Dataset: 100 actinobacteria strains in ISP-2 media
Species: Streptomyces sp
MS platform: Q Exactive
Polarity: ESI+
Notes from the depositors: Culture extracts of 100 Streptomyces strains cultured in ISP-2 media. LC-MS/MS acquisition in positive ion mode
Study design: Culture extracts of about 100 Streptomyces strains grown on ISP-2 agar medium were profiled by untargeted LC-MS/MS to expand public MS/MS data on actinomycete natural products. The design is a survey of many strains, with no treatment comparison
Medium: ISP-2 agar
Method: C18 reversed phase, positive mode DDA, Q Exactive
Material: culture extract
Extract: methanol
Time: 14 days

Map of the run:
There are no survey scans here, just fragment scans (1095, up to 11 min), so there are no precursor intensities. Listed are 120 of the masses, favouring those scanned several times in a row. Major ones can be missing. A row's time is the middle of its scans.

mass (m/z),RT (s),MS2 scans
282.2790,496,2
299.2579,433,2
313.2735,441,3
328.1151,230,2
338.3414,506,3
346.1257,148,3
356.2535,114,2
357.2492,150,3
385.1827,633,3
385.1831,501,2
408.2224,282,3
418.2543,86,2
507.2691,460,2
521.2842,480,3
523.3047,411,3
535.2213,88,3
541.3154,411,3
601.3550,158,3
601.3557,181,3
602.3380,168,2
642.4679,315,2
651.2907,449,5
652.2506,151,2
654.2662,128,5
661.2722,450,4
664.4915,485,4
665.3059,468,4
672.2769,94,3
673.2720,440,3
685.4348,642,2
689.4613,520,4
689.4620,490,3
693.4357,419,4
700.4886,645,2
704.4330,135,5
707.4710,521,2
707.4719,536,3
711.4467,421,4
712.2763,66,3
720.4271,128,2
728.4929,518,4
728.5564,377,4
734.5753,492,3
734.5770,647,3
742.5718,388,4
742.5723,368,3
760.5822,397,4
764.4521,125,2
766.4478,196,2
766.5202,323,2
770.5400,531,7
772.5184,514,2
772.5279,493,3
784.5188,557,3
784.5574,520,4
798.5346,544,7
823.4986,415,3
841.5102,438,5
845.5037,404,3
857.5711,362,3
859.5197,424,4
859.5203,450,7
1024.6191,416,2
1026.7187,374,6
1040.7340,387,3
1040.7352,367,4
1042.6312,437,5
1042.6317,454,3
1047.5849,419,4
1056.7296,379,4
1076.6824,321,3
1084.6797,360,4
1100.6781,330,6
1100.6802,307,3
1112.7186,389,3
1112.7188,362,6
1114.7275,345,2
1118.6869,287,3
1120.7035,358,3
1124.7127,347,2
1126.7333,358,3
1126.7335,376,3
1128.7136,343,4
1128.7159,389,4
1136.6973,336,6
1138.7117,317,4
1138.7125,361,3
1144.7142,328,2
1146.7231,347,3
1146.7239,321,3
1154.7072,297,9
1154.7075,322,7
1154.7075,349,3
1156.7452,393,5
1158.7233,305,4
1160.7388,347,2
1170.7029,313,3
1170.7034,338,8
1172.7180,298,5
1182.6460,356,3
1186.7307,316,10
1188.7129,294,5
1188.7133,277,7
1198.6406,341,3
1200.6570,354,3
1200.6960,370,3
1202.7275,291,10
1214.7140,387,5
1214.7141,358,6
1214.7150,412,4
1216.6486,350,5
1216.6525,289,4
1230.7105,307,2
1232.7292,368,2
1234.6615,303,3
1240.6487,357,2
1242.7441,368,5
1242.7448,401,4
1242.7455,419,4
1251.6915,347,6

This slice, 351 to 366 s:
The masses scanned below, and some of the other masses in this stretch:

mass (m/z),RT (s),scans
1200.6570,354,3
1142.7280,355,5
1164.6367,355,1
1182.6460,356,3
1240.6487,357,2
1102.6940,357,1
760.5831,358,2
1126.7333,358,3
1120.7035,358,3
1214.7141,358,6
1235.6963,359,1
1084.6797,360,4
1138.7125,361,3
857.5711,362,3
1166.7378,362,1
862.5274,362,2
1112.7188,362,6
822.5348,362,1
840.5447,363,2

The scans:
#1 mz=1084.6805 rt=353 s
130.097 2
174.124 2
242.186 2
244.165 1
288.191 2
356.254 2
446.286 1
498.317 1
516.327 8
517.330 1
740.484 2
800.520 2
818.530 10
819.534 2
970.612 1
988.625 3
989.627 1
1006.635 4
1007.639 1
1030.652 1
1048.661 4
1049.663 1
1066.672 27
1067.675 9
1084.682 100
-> Neutral losses: H2O to 1066.672, 2 H2O to 1048.661, C6H6 to 1006.635. Small ions: 174.124 C7H16N3O2+, 130.097 C5H12N3O+.

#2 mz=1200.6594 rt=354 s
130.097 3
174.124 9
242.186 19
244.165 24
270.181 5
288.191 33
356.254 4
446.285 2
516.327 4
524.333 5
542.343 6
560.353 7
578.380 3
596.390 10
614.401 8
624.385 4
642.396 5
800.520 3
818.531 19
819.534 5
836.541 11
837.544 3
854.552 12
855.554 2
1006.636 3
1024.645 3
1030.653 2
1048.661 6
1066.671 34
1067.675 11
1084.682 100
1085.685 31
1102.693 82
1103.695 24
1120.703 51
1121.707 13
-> Neutral losses: SO3 to 1120.703. Small ions: 174.124 C7H16N3O2+.

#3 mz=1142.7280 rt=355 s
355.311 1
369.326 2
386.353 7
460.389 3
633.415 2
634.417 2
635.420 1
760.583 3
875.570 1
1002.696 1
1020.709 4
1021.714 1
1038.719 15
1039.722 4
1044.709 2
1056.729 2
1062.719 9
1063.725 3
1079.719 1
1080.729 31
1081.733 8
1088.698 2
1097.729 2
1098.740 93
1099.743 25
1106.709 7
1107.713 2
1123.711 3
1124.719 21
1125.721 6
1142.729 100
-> [M+H]+ of C59H103N3O18; a weak lead is Niphimycin, CNC(=N)NCCCC=CCCCC(C)CC(C)C1OC(=O)C(C)C(O)C=CC(C)C(O)CC(O)C(C)C(O)CCC(C)C(O)CC2(O)OC(CC(OC(=O)CC(=O)O)CC(O)CC(O)C(C)C(O)C=CC=CC1C)CC(O)C2O or something close to it. Likely class: Macrolides and analogues.
Peak formulas, by exact mass:
  m/z 1142.729 C59H104N3O18+ precursor
  m/z 1124.719 C59H102N3O17+ loss of H2O
  m/z 1106.709 C59H100N3O16+ loss of 2 H2O
  m/z 1098.740 C58H104N3O16+ loss of CO2
  m/z 1080.729 C58H102N3O15+ loss of CH2O3
  m/z 1062.719 C58H100N3O14+ loss of CH4O4
  m/z 1038.719 C56H100N3O14+
  m/z 1020.709 C56H98N3O13+
  m/z 386.353 C25H44N3+
Candidates for C59H103N3O18 [M+H]+, with the chance of each:
  Niphimycin, CNC(=N)NCCCC=CCCCC(C)CC(C)C1OC(=O)C(C)C(O)C=CC(C)C(O)CC(O)C(C)C(O)CCC(C)C(O)CC2(O)OC(CC(OC(=O)CC(=O)O)CC(O)CC(O)C(C)C(O)C=CC=CC1C)CC(O)C2O, p=0.25
  Scopafungin, CC(CCCC=CCCCN(C)C(=N)N)CC(C)C1OC(=O)C(C)C(O)C=CC(C)C(O)C(C)C(O)C(C)C(O)CCCC(O)CC2(O)OC(CC(OC(=O)CC(=O)O)CC(O)CC(O)C(C)C(O)C=CC=CC1C)CC(O)C2O, p=0.21
  niphimycin C, CN=C(N)NCCCC=CCCCC(C)CC(C)C1OC(=O)C(C)C(O)C=CC(C)C(O)CC(O)C(C)C(O)CCC(C)C(O)CC2(O)OC(CC(O)CC(OC(=O)CC(=O)O)CC(O)C(C)C(O)C=CC=CC1C)CC(O)C2O, p=0.11
  other, p=0.43

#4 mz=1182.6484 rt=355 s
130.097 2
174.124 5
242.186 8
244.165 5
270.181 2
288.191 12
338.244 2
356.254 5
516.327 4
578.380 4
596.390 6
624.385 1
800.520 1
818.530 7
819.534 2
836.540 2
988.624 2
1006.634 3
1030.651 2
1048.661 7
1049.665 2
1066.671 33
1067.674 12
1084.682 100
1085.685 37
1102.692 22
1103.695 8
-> Neutral losses: SO3 to 1102.692. Small ions: 174.124 C7H16N3O2+.

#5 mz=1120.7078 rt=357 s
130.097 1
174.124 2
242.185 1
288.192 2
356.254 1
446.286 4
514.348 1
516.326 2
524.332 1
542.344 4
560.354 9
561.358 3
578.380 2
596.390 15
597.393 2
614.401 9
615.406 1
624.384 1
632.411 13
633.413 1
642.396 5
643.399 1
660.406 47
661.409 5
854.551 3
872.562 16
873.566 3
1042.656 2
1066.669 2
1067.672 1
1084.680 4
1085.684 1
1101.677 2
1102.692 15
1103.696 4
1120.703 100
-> Ion formula probably C56H102N3O19+. This ion alone may not settle the call.
Peak formulas, by exact mass:
  m/z 1120.703 C56H102N3O19+ precursor
  m/z 872.562 C45H80N2O14+•
  m/z 660.406 C32H58N3O11+
  m/z 642.396 C32H56N3O10+
  m/z 632.411 C31H58N3O10+
  m/z 446.286 C21H40N3O7+

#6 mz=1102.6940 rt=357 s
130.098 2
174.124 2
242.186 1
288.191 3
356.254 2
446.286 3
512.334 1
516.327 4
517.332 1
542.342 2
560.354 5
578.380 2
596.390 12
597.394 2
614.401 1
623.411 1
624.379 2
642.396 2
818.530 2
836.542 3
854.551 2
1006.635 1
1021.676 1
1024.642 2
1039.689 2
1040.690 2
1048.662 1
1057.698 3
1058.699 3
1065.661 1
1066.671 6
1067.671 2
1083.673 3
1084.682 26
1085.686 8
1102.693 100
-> Ion formula probably C56H100N3O18+. A better scan would help confirm this.

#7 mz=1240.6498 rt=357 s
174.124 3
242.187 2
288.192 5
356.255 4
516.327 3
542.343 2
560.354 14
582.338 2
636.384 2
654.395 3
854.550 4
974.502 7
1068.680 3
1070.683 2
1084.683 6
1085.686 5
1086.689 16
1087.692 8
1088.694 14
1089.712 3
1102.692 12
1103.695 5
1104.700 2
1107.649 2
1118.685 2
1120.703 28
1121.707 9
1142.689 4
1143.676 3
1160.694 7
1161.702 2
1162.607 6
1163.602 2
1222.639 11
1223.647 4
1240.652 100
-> Neutral losses: H2O to 1222.639, SO3 to 1160.694. Small ions: 174.124 C7H16N3O2+.

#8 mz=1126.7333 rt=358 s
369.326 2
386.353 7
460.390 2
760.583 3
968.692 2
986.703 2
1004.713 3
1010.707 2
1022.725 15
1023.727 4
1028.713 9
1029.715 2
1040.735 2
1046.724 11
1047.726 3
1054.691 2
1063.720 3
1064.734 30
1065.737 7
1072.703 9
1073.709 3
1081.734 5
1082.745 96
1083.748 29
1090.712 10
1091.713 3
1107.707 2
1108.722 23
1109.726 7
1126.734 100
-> Neutral losses: H2O to 1108.722, 2 H2O to 1090.712, CO2 to 1082.745.

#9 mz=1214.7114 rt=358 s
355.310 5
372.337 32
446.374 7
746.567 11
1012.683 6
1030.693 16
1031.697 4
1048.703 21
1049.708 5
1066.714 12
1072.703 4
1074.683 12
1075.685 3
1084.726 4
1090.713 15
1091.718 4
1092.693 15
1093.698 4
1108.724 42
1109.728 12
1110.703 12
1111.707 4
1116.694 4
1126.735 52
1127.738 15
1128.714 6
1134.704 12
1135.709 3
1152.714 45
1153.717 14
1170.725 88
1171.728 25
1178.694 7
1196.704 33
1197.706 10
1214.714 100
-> [M+H]+ of C61H103N3O21; a weak lead is Malonylniphimycin, CNC(=N)NCCCC=CCCCC(C)CC(C)C1OC(=O)C(C)C(O)C=CC(C)C(O)CC(O)C(C)C(O)CCC(C)C(O)CC2(O)OC(CC(OC(=O)CC(=O)O)CC(O)CC(O)CC(O)C=CC=CC1C)CC(OC(=O)CC(=O)O)C2O or something close to it.
Peak formulas, by exact mass:
  m/z 1214.714 C61H104N3O21+ precursor
  m/z 1196.704 C61H102N3O20+ loss of H2O
  m/z 1178.694 C61H100N3O19+ loss of 2 H2O
  m/z 1170.725 C60H104N3O19+ loss of CO2
  m/z 1152.714 C60H102N3O18+ loss of CH2O3
  m/z 1134.704 C60H100N3O17+ loss of CH4O4
  m/z 1128.714 C58H102N3O18+ loss of C3H2O3
  m/z 1126.735 C59H104N3O17+ loss of C2O4
  m/z 1116.694 C60H98N3O16+
  m/z 1110.703 C58H100N3O17+
  m/z 1108.724 C59H102N3O16+
  m/z 1092.693 C58H98N3O16+
  m/z 1090.713 C59H100N3O15+
  m/z 1084.726 C57H102N3O16+
  m/z 1074.683 C58H96N3O15+
  m/z 1072.703 C59H98N3O14+
  m/z 1066.714 C57H100N3O15+
  m/z 1048.703 C57H98N3O14+
  m/z 1030.693 C57H96N3O13+
  m/z 1012.683 C57H94N3O12+
  m/z 746.567 C43H76N3O7+
  m/z 446.374 C27H48N3O2+
  m/z 372.337 C24H42N3+
  m/z 355.310 C24H39N2+
Candidates for C61H103N3O21 [M+H]+, with the chance of each:
  Malonylniphimycin, CNC(=N)NCCCC=CCCCC(C)CC(C)C1OC(=O)C(C)C(O)C=CC(C)C(O)CC(O)C(C)C(O)CCC(C)C(O)CC2(O)OC(CC(OC(=O)CC(=O)O)CC(O)CC(O)CC(O)C=CC=CC1C)CC(OC(=O)CC(=O)O)C2O, p=0.18
  other, p=0.82

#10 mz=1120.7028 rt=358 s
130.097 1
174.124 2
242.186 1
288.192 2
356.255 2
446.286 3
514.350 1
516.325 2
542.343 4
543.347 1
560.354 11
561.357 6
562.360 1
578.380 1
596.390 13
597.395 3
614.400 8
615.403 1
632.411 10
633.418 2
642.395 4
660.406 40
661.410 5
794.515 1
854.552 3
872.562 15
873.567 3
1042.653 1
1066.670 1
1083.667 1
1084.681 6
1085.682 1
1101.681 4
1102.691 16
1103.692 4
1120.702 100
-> Neutral losses: H2O to 1102.691, 2 H2O to 1084.681. Small ions: 174.124 C7H16N3O2+.

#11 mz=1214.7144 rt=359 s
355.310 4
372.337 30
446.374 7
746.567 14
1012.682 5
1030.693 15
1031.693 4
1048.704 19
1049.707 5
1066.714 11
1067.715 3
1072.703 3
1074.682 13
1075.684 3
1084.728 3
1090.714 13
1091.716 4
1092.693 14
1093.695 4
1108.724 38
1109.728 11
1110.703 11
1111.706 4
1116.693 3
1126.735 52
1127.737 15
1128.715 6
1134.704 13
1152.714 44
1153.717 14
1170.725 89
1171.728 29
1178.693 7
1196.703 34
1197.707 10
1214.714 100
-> [M+H]+ of C61H103N3O21; a weak lead is Malonylniphimycin, CNC(=N)NCCCC=CCCCC(C)CC(C)C1OC(=O)C(C)C(O)C=CC(C)C(O)CC(O)C(C)C(O)CCC(C)C(O)CC2(O)OC(CC(OC(=O)CC(=O)O)CC(O)CC(O)CC(O)C=CC=CC1C)CC(OC(=O)CC(=O)O)C2O or something close to it. Likely class: Carboxylic acids and derivatives.
Peak formulas, by exact mass:
  m/z 1214.714 C61H104N3O21+ precursor
  m/z 1196.703 C61H102N3O20+ loss of H2O
  m/z 1178.693 C61H100N3O19+ loss of 2 H2O
  m/z 1170.725 C60H104N3O19+ loss of CO2
  m/z 1152.714 C60H102N3O18+ loss of CH2O3
  m/z 1134.704 C60H100N3O17+ loss of CH4O4
  m/z 1128.715 C58H102N3O18+ loss of C3H2O3
  m/z 1126.735 C59H104N3O17+ loss of C2O4
  m/z 1110.703 C58H100N3O17+
  m/z 1108.724 C59H102N3O16+
  m/z 1092.693 C58H98N3O16+
  m/z 1090.714 C59H100N3O15+
  m/z 1074.682 C58H96N3O15+
  m/z 1066.714 C57H100N3O15+
  m/z 1048.704 C57H98N3O14+
  m/z 1030.693 C57H96N3O13+
  m/z 1012.682 C57H94N3O12+
  m/z 746.567 C43H76N3O7+
  m/z 446.374 C27H48N3O2+
  m/z 372.337 C24H42N3+
  m/z 355.310 C24H39N2+
Candidates for C61H103N3O21 [M+H]+, with the chance of each:
  Malonylniphimycin, CNC(=N)NCCCC=CCCCC(C)CC(C)C1OC(=O)C(C)C(O)C=CC(C)C(O)CC(O)C(C)C(O)CCC(C)C(O)CC2(O)OC(CC(OC(=O)CC(=O)O)CC(O)CC(O)CC(O)C=CC=CC1C)CC(OC(=O)CC(=O)O)C2O, p=0.18
  other, p=0.82

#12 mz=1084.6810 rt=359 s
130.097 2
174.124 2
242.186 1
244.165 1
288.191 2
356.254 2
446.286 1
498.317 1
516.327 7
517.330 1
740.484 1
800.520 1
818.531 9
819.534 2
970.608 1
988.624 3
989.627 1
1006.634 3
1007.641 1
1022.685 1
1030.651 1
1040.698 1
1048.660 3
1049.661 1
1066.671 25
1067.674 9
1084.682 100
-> Neutral losses: H2O to 1066.671, 2 H2O to 1048.660, C6H6 to 1006.634. Small ions: 174.124 C7H16N3O2+, 130.097 C5H12N3O+.

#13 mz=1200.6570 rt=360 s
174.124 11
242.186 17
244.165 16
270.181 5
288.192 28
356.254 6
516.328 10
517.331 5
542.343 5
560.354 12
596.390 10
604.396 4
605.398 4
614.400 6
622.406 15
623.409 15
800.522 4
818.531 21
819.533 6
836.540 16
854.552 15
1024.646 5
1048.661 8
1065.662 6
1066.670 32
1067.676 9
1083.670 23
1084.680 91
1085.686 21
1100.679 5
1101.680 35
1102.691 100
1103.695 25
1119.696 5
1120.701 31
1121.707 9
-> Neutral losses: SO3 to 1120.701. Small ions: 174.124 C7H16N3O2+.

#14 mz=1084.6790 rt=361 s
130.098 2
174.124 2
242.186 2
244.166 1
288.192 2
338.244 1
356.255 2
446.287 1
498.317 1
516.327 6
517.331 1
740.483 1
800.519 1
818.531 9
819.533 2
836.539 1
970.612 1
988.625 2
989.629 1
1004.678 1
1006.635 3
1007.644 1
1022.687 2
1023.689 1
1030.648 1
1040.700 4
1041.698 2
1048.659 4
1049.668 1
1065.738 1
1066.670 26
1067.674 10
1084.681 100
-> Neutral losses: H2O to 1066.670, 2 H2O to 1048.659, C6H6 to 1006.635. Small ions: 174.124 C7H16N3O2+, 130.098 C5H12N3O+.

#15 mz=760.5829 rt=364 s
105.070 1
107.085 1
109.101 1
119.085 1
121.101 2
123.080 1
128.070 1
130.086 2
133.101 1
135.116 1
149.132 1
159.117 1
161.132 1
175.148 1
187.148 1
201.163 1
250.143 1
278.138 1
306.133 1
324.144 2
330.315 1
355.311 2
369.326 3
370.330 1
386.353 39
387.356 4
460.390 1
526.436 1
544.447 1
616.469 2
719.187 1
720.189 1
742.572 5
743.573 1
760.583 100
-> Neutral losses: H2O to 742.572. Small ions: 130.086 C6H12NO2+, 121.101 C9H13+.

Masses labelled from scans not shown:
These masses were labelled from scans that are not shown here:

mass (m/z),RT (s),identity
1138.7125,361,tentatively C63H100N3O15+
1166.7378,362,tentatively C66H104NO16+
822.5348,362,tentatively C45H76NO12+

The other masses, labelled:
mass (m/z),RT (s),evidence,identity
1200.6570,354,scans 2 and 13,no label
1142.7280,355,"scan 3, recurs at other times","tentatively Niphimycin or an isomer, C59H103N3O18 [M+H]+ (perhaps background, or a peak's tail)"
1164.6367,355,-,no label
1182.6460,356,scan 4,no label
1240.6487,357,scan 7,no label
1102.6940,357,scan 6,tentatively C56H100N3O18+
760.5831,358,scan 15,no label
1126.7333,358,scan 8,no label
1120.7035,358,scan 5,tentatively C56H102N3O19+
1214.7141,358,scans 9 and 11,"tentatively Malonylniphimycin or an isomer, C61H103N3O21 [M+H]+"
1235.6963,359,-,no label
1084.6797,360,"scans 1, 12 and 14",no label
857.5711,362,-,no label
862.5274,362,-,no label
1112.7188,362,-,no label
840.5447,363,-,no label